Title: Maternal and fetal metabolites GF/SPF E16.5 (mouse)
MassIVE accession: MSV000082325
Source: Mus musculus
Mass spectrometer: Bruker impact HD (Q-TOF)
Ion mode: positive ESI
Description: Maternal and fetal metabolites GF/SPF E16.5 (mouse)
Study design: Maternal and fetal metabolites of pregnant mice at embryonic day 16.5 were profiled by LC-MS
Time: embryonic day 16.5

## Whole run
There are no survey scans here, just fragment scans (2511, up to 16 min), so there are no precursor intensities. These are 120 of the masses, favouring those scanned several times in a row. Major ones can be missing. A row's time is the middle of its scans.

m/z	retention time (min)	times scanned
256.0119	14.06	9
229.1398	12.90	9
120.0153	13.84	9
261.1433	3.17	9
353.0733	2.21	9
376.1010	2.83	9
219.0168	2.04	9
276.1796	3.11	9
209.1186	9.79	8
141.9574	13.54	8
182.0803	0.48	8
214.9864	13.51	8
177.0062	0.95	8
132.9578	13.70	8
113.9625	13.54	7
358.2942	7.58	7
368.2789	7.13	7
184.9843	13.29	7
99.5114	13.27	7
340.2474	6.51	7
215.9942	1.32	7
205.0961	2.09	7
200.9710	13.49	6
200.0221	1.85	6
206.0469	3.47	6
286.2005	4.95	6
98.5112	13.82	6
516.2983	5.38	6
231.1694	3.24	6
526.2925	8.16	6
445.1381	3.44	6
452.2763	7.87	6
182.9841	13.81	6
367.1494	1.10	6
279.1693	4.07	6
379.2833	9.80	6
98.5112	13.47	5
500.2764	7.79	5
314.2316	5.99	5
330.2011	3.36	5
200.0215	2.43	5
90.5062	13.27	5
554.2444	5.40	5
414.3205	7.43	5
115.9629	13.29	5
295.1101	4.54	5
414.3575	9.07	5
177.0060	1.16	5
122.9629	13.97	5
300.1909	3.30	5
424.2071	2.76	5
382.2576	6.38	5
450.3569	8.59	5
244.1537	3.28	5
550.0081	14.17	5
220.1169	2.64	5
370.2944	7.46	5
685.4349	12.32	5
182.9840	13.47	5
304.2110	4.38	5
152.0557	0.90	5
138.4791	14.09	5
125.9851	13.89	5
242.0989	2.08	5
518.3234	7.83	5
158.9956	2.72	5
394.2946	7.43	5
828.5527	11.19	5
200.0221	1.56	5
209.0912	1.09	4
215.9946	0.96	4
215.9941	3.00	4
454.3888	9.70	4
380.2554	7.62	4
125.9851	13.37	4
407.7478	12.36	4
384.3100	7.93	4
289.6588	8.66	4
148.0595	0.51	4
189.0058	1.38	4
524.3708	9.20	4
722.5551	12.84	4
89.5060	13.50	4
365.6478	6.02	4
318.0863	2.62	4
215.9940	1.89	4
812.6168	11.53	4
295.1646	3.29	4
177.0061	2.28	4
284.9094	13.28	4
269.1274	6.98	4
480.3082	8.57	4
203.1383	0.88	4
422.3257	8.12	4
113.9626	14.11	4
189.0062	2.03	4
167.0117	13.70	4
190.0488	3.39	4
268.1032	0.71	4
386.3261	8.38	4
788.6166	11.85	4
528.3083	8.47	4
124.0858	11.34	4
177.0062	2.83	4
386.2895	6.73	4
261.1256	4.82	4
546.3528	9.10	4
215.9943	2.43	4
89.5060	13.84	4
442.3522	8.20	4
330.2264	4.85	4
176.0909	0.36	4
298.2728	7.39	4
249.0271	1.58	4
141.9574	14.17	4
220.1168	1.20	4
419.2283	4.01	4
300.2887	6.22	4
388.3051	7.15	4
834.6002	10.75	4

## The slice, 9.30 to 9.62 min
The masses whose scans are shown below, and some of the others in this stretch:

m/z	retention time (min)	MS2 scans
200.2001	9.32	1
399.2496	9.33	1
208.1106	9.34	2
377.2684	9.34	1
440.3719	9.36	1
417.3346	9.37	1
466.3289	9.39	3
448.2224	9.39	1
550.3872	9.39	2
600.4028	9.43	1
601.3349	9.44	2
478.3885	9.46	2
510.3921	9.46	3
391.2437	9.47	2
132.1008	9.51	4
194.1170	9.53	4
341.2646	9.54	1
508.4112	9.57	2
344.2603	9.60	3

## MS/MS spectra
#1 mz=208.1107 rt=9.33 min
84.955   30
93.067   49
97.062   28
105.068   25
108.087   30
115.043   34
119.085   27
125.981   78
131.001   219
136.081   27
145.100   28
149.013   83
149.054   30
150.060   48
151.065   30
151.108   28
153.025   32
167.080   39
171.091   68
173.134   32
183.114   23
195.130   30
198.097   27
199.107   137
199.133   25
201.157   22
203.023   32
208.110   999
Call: Fragments with one fitting formula: 119.085 C9H11+. No formula scored well. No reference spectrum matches.

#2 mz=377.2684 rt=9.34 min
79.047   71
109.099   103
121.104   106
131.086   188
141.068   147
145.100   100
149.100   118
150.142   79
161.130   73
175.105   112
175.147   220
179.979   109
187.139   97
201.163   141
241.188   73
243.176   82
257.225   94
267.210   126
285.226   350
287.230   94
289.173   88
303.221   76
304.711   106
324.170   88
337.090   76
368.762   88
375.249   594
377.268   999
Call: Ion formula probably C23H37O4+.

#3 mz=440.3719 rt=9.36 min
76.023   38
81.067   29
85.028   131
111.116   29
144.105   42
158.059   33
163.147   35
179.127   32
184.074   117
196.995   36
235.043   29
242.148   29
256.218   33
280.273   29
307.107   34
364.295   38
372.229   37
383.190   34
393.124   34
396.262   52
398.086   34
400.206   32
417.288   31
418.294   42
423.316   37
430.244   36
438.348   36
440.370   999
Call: Fragments with one fitting formula: 111.116 C8H15+, 85.028 C4H5O2+. No formula scored well. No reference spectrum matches.

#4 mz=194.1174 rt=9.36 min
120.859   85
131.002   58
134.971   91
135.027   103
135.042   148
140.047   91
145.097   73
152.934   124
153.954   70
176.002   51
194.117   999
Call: Ion formula probably C11H16NO2+.

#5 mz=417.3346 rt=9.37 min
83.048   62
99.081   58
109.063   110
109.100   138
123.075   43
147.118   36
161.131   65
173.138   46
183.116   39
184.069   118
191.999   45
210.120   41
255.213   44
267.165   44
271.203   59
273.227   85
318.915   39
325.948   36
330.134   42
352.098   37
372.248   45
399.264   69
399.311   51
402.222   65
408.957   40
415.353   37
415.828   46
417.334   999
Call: Ion formula probably C27H45O3+.

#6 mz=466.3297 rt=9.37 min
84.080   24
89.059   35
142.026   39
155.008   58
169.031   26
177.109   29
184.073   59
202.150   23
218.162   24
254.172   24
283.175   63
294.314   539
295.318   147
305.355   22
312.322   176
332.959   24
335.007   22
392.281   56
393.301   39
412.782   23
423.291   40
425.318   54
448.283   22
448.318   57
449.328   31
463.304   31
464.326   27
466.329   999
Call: Tentatively the lipid LPE O-18:1 (C23H48NO6P, [M+H]+). Estimated probability 0.58.
Peak formulas, by exact mass:
  m/z 84.080 C5H10N+
  m/z 142.026 C2H9NO4P+
  m/z 155.008 C3H8O5P+
  m/z 254.172 C14H24NO3+
  m/z 294.314 C20H40N+
  m/z 312.322 C20H42NO+
  m/z 448.318 C23H47NO5P+ (H2O lost)

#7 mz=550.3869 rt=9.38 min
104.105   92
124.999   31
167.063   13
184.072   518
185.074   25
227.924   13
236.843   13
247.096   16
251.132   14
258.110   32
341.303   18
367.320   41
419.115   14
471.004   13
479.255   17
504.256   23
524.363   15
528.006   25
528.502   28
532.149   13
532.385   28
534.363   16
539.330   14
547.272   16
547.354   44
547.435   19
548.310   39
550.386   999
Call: [M+H]+ of LPC 20:1, C28H56NO7P (rule-based lipid annotation). Double-bond position and branching are not determined.
Peak formulas, by exact mass:
  m/z 104.105 C5H14NO+
  m/z 124.999 C2H6O4P+
  m/z 184.072 C5H15NO4P+
  m/z 367.320 C23H43O3+
  m/z 550.386 C28H57NO7P+ precursor

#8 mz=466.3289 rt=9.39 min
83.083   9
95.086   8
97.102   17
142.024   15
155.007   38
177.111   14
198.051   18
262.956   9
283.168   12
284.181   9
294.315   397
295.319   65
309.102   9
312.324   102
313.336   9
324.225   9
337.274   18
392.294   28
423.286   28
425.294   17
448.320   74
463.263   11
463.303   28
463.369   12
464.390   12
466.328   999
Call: C23H49NO6P+; most likely C23H48NO6P as [M+H]+. No structure assigned. Estimated probability 0.93. Class: Glycerophospholipids.
Structure candidates for C23H48NO6P [M+H]+, most likely first:
  CCCCCCCCC=CCCCCCCCCNCCOP(=O)(O)OCC(O)CO (in silico), p=0.09
  none of these, p=0.91
Peak formulas, by exact mass:
  m/z 97.102 C7H13+
  m/z 198.051 C5H13NO5P+
  m/z 294.315 C20H40N+
  m/z 312.324 C20H42NO+
  m/z 337.274 C21H37O3+
  m/z 423.286 C21H44O6P+ (C2H5N lost)
  m/z 466.328 C23H49NO6P+ precursor

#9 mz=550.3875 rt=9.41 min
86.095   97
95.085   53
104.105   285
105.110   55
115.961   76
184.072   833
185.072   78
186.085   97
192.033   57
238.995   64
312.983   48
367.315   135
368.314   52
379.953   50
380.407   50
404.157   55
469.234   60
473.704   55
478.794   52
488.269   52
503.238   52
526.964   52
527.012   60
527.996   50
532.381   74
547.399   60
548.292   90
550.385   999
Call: Lipid: LPC 20:1 (C28H56NO7P, [M+H]+).
Peak formulas, by exact mass:
  m/z 86.095 C5H12N+
  m/z 95.085 C7H11+
  m/z 104.105 C5H14NO+
  m/z 184.072 C5H15NO4P+
  m/z 367.315 C23H43O3+
  m/z 368.314 C22H42NO3+
  m/z 550.385 C28H57NO7P+ precursor

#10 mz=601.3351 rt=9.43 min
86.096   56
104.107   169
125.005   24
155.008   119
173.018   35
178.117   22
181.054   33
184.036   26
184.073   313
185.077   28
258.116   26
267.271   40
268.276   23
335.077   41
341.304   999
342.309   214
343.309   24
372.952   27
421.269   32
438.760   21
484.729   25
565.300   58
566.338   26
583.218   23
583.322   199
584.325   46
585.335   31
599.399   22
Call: Mass differences fit H2O to 583.322. Fragments with one fitting formula: 104.107 C5H14NO+, 86.096 C5H12N+. Possible markers: 104.107 (choline). No formula scored well. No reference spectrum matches.

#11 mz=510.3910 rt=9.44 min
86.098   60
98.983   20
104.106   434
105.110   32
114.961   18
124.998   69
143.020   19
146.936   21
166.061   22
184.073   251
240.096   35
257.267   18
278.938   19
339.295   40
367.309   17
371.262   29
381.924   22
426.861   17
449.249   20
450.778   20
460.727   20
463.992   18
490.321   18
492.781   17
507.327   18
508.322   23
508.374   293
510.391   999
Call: C26H57NO6P+; most likely C26H56NO6P as [M+H]+. No structure assigned. Estimated probability 0.94. Class: Glycerophospholipids.
Peak formulas, by exact mass:
  m/z 98.983 H4O4P+
  m/z 104.106 C5H14NO+
  m/z 124.998 C2H6O4P+
  m/z 166.061 C5H13NO3P+
  m/z 184.073 C5H15NO4P+
  m/z 240.096 C8H19NO5P+
  m/z 510.391 C26H57NO6P+ precursor

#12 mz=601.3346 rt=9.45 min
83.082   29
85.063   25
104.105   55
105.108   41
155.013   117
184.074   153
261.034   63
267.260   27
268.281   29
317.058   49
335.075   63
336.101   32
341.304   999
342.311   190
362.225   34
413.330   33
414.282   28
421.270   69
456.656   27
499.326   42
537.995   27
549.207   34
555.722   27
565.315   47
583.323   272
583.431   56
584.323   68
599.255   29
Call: Probably LPI 18:0, C27H53O12P, as [M+H]+. Estimated probability 0.90.
Peak formulas, by exact mass:
  m/z 341.304 C21H41O3+
  m/z 421.270 C21H42O6P+
  m/z 499.326 C27H47O8+
  m/z 583.323 C27H52O11P+ (H2O lost)

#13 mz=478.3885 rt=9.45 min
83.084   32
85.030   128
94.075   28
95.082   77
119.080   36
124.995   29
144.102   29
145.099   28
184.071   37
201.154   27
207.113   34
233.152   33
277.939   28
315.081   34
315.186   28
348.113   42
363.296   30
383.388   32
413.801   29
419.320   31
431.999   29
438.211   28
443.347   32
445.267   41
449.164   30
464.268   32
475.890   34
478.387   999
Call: Ion formula probably C29H52NO4+.

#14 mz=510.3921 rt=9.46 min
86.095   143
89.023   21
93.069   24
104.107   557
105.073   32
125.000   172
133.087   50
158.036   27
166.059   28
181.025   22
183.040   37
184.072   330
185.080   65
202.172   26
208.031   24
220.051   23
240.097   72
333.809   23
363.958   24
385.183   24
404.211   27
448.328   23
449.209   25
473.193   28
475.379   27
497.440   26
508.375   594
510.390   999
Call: Composition C26H57NO6P+; not identified further. Estimated probability 1.00.
Peak formulas, by exact mass:
  m/z 86.095 C5H12N+
  m/z 93.069 C7H9+
  m/z 104.107 C5H14NO+
  m/z 125.000 C2H6O4P+
  m/z 183.040 C5H12O5P+
  m/z 184.072 C5H15NO4P+
  m/z 240.097 C8H19NO5P+
  m/z 510.390 C26H57NO6P+ precursor

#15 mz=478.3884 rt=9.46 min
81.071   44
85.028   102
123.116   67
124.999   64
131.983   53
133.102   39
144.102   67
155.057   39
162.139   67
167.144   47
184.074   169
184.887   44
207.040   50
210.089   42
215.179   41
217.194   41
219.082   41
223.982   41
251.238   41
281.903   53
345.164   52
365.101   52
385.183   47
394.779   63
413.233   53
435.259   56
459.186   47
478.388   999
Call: Fragments with one fitting formula: 123.116 C9H15+, 85.028 C4H5O2+. Tentative formulas, best first: C29H52NO4+ 0.15. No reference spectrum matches.

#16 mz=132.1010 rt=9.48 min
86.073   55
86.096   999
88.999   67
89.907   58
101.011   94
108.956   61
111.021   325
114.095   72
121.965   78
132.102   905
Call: [M+H]+ of C6H13NO2; a weak lead is Leucine, CC(C)CC(N)C(=O)O or something close to it. This scan alone may not settle the call. Estimated probability 0.59.
Peak formulas, by exact mass:
  m/z 86.096 C5H12N+ (CH2O2 lost)
  m/z 132.102 C6H14NO2+ precursor

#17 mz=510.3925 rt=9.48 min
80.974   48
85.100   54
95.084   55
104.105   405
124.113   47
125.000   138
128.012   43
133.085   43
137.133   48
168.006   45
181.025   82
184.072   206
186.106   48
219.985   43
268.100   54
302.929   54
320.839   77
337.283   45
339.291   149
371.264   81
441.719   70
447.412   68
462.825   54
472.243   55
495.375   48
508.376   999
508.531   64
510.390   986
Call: Ion formula probably C26H57NO6P+.

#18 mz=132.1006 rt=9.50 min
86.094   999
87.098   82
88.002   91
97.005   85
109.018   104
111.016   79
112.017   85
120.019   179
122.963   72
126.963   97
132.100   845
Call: C6H14NO2+; most likely C6H13NO2 as [M+H]+. No structure assigned. Estimated probability 0.94.
Structure candidates for C6H13NO2 [M+H]+, most likely first:
  Leucine, CC(C)CC(N)C(=O)O, p=0.25
  Isoleucine, CCC(C)C(N)C(=O)O, p=0.07
  none of these, p=0.68
Peak formulas, by exact mass:
  m/z 86.094 C5H12N+ (CH2O2 lost)
  m/z 132.100 C6H14NO2+ precursor

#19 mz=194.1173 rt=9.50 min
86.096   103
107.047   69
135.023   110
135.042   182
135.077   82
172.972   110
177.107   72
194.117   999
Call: C11H16NO2+; most likely C11H15NO2 as [M+H]+. No structure assigned.

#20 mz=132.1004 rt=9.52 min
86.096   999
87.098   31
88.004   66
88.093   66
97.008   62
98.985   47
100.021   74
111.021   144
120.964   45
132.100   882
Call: [M+H]+ of C6H13NO2; a weak lead is Leucine, CC(C)CC(N)C(=O)O or something close to it. Estimated probability 0.54. Class: Carboxylic acids and derivatives. This scan alone may not settle the call.
Peak formulas, by exact mass:
  m/z 86.096 C5H12N+ (CH2O2 lost)
  m/z 132.100 C6H14NO2+ precursor

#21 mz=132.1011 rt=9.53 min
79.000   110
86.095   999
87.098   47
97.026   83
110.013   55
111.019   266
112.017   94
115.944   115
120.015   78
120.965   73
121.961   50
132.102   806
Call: [M+H]+ of C6H13NO2; a weak lead is Leucine, CC(C)CC(N)C(=O)O or something close to it. Estimated probability 0.53. Class: Carboxylic acids and derivatives. This scan alone may not settle the call.
Peak formulas, by exact mass:
  m/z 86.095 C5H12N+ (CH2O2 lost)
  m/z 132.102 C6H14NO2+ precursor

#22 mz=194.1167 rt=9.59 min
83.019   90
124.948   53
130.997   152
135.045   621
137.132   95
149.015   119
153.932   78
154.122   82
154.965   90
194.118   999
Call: Ion formula probably C11H16NO2+.

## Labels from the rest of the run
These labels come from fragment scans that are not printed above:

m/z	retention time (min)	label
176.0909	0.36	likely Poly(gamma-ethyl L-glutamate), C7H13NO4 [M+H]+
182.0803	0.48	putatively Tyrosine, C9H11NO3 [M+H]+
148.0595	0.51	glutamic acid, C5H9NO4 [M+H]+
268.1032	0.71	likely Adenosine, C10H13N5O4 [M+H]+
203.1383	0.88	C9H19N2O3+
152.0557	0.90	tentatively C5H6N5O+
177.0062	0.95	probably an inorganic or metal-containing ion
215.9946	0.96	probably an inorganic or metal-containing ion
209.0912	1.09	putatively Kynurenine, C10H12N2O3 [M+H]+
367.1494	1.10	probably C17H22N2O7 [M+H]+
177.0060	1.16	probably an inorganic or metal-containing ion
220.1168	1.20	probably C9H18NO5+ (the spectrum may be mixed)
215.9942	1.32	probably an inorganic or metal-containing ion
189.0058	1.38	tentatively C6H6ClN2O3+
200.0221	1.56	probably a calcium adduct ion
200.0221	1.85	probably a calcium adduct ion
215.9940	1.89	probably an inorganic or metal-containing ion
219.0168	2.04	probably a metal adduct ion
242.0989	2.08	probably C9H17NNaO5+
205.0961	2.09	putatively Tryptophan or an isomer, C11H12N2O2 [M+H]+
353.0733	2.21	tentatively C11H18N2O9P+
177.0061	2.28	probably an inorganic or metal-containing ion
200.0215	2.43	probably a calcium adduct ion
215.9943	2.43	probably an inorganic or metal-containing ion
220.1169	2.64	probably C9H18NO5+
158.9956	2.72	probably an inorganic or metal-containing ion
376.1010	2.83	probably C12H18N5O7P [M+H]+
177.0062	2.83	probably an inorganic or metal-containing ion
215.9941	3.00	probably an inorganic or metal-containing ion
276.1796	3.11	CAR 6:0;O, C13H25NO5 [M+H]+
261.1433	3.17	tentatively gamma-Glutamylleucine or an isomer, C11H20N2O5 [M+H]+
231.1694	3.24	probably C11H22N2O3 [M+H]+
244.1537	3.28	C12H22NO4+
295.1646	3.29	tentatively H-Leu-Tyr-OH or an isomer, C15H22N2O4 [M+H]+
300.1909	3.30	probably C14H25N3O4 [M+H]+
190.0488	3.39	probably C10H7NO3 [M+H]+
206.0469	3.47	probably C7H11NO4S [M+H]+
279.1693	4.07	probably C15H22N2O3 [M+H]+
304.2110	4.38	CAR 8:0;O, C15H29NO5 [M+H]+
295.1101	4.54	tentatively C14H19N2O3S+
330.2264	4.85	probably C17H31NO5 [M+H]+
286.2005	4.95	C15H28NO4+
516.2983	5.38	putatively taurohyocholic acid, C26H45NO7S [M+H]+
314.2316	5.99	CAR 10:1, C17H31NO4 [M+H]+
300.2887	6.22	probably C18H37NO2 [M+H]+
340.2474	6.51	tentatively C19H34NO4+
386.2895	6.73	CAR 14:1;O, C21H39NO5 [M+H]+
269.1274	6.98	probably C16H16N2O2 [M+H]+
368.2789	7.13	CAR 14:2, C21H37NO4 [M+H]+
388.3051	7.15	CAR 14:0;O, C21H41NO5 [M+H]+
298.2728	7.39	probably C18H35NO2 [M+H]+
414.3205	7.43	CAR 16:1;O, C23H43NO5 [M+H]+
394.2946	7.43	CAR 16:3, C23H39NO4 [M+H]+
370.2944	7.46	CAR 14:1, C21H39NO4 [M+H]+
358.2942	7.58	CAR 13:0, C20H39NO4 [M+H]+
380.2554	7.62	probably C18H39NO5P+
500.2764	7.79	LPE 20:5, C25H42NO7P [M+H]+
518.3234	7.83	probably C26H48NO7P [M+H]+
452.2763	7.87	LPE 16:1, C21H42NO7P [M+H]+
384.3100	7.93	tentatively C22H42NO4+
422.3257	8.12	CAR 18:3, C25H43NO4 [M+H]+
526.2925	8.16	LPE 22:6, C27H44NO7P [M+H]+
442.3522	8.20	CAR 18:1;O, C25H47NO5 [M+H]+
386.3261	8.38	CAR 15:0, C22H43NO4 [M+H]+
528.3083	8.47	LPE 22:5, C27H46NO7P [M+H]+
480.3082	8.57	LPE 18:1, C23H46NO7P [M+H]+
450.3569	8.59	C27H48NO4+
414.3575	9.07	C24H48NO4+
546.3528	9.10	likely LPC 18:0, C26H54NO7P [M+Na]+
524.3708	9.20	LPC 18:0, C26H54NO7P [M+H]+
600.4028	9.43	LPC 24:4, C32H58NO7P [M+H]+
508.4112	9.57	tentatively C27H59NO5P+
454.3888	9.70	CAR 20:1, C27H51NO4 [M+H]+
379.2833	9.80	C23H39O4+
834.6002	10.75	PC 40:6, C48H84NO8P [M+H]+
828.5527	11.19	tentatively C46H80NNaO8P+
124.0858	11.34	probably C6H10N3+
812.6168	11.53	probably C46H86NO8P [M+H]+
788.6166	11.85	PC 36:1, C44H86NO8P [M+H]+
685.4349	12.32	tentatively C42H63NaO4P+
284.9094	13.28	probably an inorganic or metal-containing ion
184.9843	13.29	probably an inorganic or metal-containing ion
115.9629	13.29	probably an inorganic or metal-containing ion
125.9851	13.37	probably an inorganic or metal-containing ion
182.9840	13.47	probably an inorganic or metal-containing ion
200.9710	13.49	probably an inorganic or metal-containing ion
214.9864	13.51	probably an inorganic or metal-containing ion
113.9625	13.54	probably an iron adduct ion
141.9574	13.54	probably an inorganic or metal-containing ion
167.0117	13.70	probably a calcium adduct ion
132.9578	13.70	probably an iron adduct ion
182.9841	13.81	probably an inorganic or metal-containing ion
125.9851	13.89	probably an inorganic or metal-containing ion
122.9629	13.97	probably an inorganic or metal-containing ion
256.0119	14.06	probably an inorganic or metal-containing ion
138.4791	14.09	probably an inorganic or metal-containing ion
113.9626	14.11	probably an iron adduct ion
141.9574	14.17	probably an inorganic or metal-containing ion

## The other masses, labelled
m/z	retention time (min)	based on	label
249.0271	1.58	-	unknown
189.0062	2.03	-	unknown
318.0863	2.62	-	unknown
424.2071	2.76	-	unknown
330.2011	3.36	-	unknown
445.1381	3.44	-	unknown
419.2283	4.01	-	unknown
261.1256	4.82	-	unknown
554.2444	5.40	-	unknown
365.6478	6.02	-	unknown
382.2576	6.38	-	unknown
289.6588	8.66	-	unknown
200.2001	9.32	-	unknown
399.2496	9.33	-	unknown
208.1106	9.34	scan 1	unknown
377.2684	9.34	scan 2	tentatively C23H37O4+
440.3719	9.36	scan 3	unknown
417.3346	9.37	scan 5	tentatively C27H45O3+
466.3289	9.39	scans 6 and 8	tentatively LPE O-18:1, C23H48NO6P [M+H]+
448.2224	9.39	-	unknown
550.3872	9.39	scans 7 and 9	LPC 20:1, C28H56NO7P [M+H]+
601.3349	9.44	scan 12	likely LPI 18:0, C27H53O12P [M+H]+
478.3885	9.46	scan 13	tentatively C29H52NO4+
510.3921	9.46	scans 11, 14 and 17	probably C26H56NO6P [M+H]+
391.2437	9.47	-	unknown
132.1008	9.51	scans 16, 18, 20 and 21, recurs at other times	tentatively Leucine or an isomer, C6H13NO2 [M+H]+ (perhaps background, or a peak's tail)
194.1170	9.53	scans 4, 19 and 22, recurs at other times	probably C11H15NO2 [M+H]+ (perhaps background, or a peak's tail)
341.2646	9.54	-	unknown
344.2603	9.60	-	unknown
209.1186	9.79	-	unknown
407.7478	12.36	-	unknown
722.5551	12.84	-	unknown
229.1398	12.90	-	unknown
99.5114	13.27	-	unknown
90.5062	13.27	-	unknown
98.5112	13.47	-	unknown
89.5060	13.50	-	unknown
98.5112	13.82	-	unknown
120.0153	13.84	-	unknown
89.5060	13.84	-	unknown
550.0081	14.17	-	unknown